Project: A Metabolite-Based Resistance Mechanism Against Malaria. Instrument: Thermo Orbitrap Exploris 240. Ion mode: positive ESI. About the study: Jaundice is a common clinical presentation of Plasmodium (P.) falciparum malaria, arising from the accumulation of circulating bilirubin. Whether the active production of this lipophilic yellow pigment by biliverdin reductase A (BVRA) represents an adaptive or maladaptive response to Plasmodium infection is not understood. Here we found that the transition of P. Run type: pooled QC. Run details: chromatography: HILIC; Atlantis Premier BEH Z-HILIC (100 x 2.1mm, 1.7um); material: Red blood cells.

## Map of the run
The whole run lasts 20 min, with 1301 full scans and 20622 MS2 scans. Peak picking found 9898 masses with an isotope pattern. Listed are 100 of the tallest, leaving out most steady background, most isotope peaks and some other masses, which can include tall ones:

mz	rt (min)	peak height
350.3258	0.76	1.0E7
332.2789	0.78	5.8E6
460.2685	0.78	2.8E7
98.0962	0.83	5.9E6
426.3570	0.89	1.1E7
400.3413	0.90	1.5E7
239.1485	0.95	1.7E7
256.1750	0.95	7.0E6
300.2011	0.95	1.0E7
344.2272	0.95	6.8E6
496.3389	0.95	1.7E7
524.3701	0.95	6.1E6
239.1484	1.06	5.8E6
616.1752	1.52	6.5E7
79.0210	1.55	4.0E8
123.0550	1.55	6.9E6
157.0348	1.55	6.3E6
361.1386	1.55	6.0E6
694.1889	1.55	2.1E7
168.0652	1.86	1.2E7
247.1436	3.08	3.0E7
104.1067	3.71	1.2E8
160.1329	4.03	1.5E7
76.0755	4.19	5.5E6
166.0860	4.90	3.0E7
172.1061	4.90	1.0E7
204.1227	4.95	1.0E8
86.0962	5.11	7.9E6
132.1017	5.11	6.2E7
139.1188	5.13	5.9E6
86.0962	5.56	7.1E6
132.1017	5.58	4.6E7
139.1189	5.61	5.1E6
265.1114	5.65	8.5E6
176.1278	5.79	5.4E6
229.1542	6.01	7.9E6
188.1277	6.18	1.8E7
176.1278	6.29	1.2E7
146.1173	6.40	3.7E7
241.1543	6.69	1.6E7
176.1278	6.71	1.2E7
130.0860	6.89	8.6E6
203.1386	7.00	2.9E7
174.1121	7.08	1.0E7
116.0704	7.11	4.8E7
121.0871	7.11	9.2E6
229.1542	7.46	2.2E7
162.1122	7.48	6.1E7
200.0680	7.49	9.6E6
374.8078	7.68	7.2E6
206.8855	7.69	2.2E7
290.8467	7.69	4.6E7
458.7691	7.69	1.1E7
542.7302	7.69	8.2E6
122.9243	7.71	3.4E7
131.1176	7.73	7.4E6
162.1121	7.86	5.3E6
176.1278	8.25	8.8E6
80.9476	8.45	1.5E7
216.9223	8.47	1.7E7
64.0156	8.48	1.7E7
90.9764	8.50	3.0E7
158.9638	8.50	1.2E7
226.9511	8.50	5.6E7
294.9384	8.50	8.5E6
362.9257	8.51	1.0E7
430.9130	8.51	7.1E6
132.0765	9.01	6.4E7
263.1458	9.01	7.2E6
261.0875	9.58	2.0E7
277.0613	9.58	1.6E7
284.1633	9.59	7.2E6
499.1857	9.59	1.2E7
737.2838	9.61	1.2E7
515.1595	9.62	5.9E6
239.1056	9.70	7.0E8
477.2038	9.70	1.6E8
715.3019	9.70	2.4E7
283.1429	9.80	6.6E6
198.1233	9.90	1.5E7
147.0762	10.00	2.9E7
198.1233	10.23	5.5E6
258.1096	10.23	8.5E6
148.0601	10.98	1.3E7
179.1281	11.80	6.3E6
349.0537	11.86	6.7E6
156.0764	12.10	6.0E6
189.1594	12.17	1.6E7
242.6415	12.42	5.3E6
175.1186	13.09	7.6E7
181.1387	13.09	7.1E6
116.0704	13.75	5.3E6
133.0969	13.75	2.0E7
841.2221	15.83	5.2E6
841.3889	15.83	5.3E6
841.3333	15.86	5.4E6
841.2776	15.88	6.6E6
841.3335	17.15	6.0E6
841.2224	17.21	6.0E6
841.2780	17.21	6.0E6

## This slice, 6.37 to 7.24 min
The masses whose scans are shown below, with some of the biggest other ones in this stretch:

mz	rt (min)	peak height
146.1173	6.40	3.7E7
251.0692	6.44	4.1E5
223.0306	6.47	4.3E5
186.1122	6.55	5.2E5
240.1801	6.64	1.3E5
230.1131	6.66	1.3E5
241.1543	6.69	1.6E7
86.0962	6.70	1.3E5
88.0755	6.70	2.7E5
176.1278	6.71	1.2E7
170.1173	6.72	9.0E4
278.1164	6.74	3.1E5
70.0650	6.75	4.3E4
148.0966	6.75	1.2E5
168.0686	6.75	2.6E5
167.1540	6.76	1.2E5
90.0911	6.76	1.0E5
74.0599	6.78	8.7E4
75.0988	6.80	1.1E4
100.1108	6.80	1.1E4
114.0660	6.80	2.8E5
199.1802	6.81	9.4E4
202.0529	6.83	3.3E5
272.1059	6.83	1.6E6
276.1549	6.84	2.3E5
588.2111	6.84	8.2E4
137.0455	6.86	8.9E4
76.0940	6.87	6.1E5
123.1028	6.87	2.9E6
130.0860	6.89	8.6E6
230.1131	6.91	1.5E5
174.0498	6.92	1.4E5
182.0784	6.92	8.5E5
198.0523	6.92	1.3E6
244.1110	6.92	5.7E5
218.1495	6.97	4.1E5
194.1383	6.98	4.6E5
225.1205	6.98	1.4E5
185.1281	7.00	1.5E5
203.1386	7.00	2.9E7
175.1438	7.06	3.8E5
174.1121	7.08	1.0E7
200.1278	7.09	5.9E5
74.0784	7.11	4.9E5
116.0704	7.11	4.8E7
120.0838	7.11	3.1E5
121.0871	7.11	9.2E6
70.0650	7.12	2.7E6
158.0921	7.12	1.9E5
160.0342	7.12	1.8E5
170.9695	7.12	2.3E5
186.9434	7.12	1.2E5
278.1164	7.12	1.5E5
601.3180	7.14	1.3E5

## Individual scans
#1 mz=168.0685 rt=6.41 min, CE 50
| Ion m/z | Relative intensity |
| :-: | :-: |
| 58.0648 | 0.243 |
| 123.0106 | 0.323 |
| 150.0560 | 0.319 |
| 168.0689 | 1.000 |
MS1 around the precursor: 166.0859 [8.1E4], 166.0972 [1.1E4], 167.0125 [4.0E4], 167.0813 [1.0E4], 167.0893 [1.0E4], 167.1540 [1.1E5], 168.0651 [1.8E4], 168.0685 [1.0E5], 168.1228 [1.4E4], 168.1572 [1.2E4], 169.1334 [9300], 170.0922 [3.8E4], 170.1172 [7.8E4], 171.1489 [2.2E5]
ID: Assigned product ions: 123.0106 C3H7O3S+, 58.0648 C3H8N+. Ion C5H14NO3S+, likely [M+H]+ of C5H13NO3S; structure open. Class: Organic sulfonic acids and derivatives.
Structure candidates for C5H13NO3S [M+H]+, most likely first: 16% 3-(dimethylamino)propane-1-sulfonic acid, CN(C)CCCS(=O)(=O)O | 7% 2-(1-aminopropan-2-ylsulfonyl)ethanol, CC(CN)S(=O)(=O)CCO | 3% 1-(1-aminopropylsulfonyl)ethanol, CCC(N)S(=O)(=O)C(C)O | 74% other

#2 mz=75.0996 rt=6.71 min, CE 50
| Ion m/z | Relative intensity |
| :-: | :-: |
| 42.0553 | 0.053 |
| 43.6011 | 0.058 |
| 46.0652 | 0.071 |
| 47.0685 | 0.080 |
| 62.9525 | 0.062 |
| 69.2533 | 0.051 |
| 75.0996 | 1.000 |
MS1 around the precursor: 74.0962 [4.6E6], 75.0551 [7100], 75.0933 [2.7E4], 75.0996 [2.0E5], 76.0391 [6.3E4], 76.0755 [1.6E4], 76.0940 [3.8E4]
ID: Composition C4H12N+; not identified further. The selected precursor is its M+1 isotope peak.

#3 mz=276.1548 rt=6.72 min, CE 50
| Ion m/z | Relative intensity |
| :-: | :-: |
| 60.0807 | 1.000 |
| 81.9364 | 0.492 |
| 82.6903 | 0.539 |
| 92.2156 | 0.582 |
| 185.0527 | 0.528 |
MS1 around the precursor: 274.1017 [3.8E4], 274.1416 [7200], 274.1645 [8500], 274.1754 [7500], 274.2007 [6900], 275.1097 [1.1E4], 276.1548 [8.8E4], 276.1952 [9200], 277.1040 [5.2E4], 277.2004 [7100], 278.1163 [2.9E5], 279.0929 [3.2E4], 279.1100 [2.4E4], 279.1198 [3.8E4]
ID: Composition C11H22N3O5+; not identified further. This scan alone may not settle the call. Much of the strong signal is not assigned to this ion.

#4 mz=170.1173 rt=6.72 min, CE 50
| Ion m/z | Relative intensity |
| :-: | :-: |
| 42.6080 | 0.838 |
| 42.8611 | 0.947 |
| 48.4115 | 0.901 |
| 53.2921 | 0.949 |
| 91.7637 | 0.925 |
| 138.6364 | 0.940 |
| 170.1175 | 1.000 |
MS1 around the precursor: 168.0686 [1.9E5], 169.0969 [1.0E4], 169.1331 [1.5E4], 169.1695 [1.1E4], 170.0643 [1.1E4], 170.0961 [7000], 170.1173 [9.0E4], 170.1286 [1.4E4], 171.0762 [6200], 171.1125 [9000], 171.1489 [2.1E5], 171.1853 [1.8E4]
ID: Composition C9H16NO2+; not identified further. This scan alone may not settle the call. Much of the strong signal is not assigned to this ion.

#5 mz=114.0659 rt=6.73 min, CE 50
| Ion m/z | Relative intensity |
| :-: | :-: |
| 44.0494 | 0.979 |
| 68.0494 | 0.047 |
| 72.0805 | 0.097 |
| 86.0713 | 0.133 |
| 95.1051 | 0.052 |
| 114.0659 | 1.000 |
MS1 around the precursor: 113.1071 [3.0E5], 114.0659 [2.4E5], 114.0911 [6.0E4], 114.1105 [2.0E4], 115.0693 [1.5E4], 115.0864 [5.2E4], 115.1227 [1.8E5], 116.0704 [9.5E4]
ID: Fragments: 86.0713 C3H8N3+, 44.0494 C2H6N+. [M+H]+ of C4H7N3O, probably Creatinine, CN1CC(=O)NC1=N. Class: Carboxylic acids and derivatives.
Structure candidates for C4H7N3O [M+H]+, most likely first: 86% Creatinine, CN1CC(=O)NC1=N | 14% other

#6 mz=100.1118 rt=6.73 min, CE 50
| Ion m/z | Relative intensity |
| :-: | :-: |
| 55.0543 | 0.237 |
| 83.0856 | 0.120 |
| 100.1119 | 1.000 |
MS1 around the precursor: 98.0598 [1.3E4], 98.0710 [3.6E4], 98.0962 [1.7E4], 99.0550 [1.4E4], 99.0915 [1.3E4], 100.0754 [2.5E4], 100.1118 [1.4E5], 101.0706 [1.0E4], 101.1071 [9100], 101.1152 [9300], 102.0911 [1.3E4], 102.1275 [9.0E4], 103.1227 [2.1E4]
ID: Composition C6H14N+; not identified further.

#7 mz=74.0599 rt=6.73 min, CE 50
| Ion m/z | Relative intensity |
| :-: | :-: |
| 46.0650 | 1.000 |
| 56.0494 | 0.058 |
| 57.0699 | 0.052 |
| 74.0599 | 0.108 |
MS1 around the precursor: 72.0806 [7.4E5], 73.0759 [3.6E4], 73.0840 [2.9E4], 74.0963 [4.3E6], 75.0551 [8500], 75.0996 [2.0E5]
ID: Fragments: 56.0494 C3H6N+, 46.0650 C2H8N+. Ion C3H8NO+, likely [M+H]+ of C3H7NO; structure open. The spectrum may be mixed.
Structure candidates for C3H7NO [M+H]+, most likely first: 49% Dimethylformamide, CN(C)C=O | 11% N-Methylacetamide, CNC(C)=O | 40% other

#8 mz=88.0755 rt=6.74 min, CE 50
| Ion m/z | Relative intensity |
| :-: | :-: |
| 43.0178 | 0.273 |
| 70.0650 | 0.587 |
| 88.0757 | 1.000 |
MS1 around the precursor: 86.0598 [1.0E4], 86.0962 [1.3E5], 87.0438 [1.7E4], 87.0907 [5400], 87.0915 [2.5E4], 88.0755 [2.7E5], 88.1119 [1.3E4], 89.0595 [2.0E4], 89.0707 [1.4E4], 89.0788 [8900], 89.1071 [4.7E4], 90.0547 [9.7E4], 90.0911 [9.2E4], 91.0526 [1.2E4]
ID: Fragment formulas: 70.0650 C4H8N+, 43.0178 C2H3O+. Ion C4H10NO+, likely [M+H]+ of C4H9NO; structure open.
Structure candidates for C4H9NO [M+H]+, most likely first: 12% Dimethylacetamide, CC(=O)N(C)C | 7% 3-aminobutan-2-one, CC(=O)C(C)N | 4% pyrrolidin-3-ol, OC1CCNC1 | 3% 2-(1-Aziridinyl)ethanol, OCCN1CC1 | 74% other

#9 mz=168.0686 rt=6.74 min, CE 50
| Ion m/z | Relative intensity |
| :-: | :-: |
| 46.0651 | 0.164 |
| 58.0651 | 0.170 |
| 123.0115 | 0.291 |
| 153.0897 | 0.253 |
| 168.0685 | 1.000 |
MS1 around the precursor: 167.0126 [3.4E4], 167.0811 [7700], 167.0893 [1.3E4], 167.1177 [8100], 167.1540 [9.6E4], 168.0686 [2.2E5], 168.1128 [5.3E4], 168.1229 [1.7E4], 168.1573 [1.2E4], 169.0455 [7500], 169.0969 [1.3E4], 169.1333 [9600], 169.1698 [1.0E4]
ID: Fragments: 123.0115 C3H7O3S+, 58.0651 C3H8N+. [M+H]+ of C5H13NO3S, probably 3-(dimethylamino)propane-1-sulfonic acid, CN(C)CCCS(=O)(=O)O. Class: Organic sulfonic acids and derivatives.
Structure candidates for C5H13NO3S [M+H]+, most likely first: 77% 3-(dimethylamino)propane-1-sulfonic acid, CN(C)CCCS(=O)(=O)O | 23% other

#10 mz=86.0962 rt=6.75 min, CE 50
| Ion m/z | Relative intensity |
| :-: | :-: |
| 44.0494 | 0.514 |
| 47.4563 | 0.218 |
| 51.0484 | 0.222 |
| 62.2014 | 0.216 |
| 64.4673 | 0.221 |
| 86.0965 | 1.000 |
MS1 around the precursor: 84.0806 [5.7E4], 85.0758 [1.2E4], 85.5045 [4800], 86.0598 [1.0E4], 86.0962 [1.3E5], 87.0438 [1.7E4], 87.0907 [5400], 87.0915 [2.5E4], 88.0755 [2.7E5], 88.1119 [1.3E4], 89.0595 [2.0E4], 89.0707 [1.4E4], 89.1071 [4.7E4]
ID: Composition C5H12N+; not identified further. This scan alone may not settle the call.

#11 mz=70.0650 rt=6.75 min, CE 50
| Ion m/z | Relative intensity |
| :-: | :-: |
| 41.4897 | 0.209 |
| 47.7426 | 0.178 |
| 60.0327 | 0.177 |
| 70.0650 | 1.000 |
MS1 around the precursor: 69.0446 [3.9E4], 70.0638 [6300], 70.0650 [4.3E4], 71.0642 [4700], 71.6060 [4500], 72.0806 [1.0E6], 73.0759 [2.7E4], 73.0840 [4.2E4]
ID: Composition C4H8N+; not identified further. Another ion of the same compound would help confirm this.

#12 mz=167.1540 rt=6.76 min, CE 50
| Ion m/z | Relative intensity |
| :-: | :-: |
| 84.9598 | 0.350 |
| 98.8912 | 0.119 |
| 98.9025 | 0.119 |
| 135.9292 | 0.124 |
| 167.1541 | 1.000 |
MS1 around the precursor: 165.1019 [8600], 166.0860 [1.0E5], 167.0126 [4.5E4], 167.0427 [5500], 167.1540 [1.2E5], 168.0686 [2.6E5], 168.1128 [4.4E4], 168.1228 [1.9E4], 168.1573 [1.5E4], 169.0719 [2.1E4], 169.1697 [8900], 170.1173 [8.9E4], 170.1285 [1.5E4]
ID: Tentative composition C10H19N2+.

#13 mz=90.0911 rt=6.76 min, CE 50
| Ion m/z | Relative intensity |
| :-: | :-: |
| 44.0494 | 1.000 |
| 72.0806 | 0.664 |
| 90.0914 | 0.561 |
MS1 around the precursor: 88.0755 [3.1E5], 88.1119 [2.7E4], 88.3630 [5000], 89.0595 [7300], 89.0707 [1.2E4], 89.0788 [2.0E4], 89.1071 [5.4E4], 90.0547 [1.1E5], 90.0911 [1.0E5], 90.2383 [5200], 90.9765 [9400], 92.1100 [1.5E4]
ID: Assigned ions: 72.0806 C4H10N+, 44.0494 C2H6N+. Ion C4H12NO+, likely [M+H]+ of C4H11NO; structure open. Class: Organonitrogen compounds. The spectrum may be mixed.
Structure candidates for C4H11NO [M+H]+, most likely first: 33% Dimethylethanolamine, CN(C)CCO | 27% 2-(ethylamino)ethanol, CCNCCO | 40% other

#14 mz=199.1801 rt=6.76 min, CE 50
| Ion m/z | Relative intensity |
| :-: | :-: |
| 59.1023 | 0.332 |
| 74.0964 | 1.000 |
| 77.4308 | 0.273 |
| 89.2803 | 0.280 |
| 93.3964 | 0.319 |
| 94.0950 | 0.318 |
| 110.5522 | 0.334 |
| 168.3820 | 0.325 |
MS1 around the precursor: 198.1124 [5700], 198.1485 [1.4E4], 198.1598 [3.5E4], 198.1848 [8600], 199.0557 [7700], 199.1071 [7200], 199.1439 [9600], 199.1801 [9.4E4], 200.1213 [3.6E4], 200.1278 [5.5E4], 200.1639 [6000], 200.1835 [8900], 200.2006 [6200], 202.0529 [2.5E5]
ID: Composition C11H23N2O+; not identified further. This scan alone may not settle the call. Much of the strong signal is not assigned to this ion.

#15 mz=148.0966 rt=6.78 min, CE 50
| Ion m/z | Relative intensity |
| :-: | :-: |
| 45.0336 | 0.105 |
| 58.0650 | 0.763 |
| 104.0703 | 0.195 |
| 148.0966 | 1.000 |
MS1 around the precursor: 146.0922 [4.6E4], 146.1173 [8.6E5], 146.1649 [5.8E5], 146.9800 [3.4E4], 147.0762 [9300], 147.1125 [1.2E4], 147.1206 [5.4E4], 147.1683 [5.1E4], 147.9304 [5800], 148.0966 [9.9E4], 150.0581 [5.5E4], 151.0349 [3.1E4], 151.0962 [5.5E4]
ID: Composition C6H14NO3+; not identified further.

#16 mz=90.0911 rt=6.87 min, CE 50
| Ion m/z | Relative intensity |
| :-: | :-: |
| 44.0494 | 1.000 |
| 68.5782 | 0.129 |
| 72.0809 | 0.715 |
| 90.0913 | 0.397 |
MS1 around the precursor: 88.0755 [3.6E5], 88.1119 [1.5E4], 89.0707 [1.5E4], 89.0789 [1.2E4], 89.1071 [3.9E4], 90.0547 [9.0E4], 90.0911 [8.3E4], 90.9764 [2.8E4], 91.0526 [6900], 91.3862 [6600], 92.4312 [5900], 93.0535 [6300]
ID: Peaks explained: 72.0809 C4H10N+, 44.0494 C2H6N+. Ion C4H12NO+, likely [M+H]+ of C4H11NO; structure open. Class: Organonitrogen compounds. The spectrum may be mixed.
Structure candidates for C4H11NO [M+H]+, most likely first: 33% Dimethylethanolamine, CN(C)CCO | 27% 2-(ethylamino)ethanol, CCNCCO | 40% other

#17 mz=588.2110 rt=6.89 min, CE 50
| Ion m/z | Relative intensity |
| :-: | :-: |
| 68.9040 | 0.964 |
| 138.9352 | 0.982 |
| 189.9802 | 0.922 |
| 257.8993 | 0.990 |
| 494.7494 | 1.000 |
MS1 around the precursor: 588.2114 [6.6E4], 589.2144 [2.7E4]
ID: Composition C26H32FN7O6P+; not identified further. This scan alone may not settle the call. Much of the strong signal is not assigned to this ion.

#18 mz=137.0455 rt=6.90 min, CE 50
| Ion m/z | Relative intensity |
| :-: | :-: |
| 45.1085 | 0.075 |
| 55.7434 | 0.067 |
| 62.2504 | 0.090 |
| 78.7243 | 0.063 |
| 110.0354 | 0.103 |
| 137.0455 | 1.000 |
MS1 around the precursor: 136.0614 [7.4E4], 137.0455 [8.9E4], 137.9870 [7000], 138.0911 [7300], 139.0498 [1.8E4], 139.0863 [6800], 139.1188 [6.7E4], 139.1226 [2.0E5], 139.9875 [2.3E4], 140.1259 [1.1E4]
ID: Composition C5H5N4O+; not identified further. This scan alone may not settle the call.

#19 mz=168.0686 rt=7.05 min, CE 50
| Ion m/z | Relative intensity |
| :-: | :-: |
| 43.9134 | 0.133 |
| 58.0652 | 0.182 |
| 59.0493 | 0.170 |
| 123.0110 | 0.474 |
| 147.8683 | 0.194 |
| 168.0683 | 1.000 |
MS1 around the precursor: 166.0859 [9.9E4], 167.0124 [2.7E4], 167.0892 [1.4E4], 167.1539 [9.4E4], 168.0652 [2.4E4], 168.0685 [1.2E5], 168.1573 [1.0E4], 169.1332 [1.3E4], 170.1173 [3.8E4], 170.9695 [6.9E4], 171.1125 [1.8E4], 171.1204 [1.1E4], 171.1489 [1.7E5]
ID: Fragment formulas: 123.0110 C3H7O3S+, 58.0652 C3H8N+. Ion C5H14NO3S+, likely [M+H]+ of C5H13NO3S; structure open.
Structure candidates for C5H13NO3S [M+H]+, most likely first: 16% 3-(dimethylamino)propane-1-sulfonic acid, CN(C)CCCS(=O)(=O)O | 9% 3-(ethylamino)propane-1-sulfonic acid, CCNCCCS(=O)(=O)O | 4% 2-(ethoxymethylsulfonyl)ethanamine, CCOCS(=O)(=O)CCN | 71% other

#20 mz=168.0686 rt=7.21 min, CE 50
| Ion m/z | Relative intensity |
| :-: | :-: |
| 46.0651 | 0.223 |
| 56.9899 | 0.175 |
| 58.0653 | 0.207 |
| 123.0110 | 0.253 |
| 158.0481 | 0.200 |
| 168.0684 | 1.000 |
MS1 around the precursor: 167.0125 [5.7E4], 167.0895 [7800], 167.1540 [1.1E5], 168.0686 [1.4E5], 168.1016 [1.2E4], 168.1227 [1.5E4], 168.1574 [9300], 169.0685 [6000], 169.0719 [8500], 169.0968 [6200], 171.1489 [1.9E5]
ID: Assigned ions: 123.0110 C3H7O3S+, 58.0653 C3H8N+, 46.0651 C2H8N+. Composition C5H14NO3S+; not identified further.
Structure candidates for C5H13NO3S [M+H]+, most likely first: 10% 3-(dimethylamino)propane-1-sulfonic acid, CN(C)CCCS(=O)(=O)O | 90% other

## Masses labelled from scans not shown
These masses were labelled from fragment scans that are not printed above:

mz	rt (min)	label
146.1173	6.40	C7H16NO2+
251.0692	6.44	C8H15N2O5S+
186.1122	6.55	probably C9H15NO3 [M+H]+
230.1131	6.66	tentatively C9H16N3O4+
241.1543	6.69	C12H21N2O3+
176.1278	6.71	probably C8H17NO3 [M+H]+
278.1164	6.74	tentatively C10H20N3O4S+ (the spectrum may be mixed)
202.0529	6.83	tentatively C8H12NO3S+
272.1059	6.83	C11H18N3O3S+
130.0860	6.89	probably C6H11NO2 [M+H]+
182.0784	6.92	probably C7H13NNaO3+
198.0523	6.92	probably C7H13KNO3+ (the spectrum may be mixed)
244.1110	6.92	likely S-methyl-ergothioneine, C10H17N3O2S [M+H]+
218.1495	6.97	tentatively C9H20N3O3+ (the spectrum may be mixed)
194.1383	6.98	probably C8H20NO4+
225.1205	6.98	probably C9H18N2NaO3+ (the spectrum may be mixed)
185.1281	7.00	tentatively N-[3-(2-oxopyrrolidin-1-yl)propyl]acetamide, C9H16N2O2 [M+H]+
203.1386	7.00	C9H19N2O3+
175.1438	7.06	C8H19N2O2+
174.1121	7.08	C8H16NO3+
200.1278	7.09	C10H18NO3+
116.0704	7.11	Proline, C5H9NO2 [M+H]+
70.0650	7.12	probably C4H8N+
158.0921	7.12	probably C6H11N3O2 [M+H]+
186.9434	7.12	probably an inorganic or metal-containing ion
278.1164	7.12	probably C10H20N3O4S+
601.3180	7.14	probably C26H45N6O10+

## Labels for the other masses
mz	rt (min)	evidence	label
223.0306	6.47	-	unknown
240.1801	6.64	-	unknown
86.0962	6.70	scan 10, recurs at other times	probably C5H12N+ (perhaps background, or a peak's tail)
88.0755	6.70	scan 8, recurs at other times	probably C4H9NO [M+H]+ (perhaps background, or a peak's tail)
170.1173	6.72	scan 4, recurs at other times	probably C9H16NO2+ (the spectrum may be mixed) (perhaps background, or a peak's tail)
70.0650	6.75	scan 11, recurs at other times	probably C4H8N+ (perhaps background, or a peak's tail)
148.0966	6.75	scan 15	C6H14NO3+
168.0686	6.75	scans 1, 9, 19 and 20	likely 3-(dimethylamino)propane-1-sulfonic acid, C5H13NO3S [M+H]+, usually a lab contaminant
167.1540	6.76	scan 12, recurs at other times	tentatively C10H19N2+ (perhaps background, or a peak's tail)
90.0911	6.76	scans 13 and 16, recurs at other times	probably C4H11NO [M+H]+ (the spectrum may be mixed) (perhaps background, or a peak's tail)
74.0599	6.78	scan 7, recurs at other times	probably C3H7NO [M+H]+ (the spectrum may be mixed) (perhaps background, or a peak's tail)
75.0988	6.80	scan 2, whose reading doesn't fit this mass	unknown
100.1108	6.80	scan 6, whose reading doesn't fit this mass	unknown
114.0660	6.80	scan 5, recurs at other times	likely Creatinine, C4H7N3O [M+H]+ (perhaps background, or a peak's tail)
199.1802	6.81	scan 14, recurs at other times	probably C11H23N2O+ (the spectrum may be mixed) (perhaps background, or a peak's tail)
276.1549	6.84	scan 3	probably C11H22N3O5+ (the spectrum may be mixed)
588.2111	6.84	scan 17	probably C26H32FN7O6P+ (the spectrum may be mixed)
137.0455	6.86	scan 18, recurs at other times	probably C5H5N4O+ (perhaps background, or a peak's tail)
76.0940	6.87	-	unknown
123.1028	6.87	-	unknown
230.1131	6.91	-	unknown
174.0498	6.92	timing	probably [M+2Na-H]+ of the molecule that gives 130.0860 (C6H11NO2)
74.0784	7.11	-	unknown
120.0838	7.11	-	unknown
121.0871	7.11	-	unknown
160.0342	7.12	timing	probably [M+2Na-H]+ of the molecule that gives 116.0704 (Proline)
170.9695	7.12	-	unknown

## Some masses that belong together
- At 6.89 min, 2 masses probably come from one molecule, C6H11NO2: 130.0860 [M+H]+ and 174.0498 [M+2Na-H]+.
- At 7.11 min, 2 masses probably come from one molecule, Proline (C5H9NO2): 116.0704 [M+H]+ and 160.0342 [M+2Na-H]+.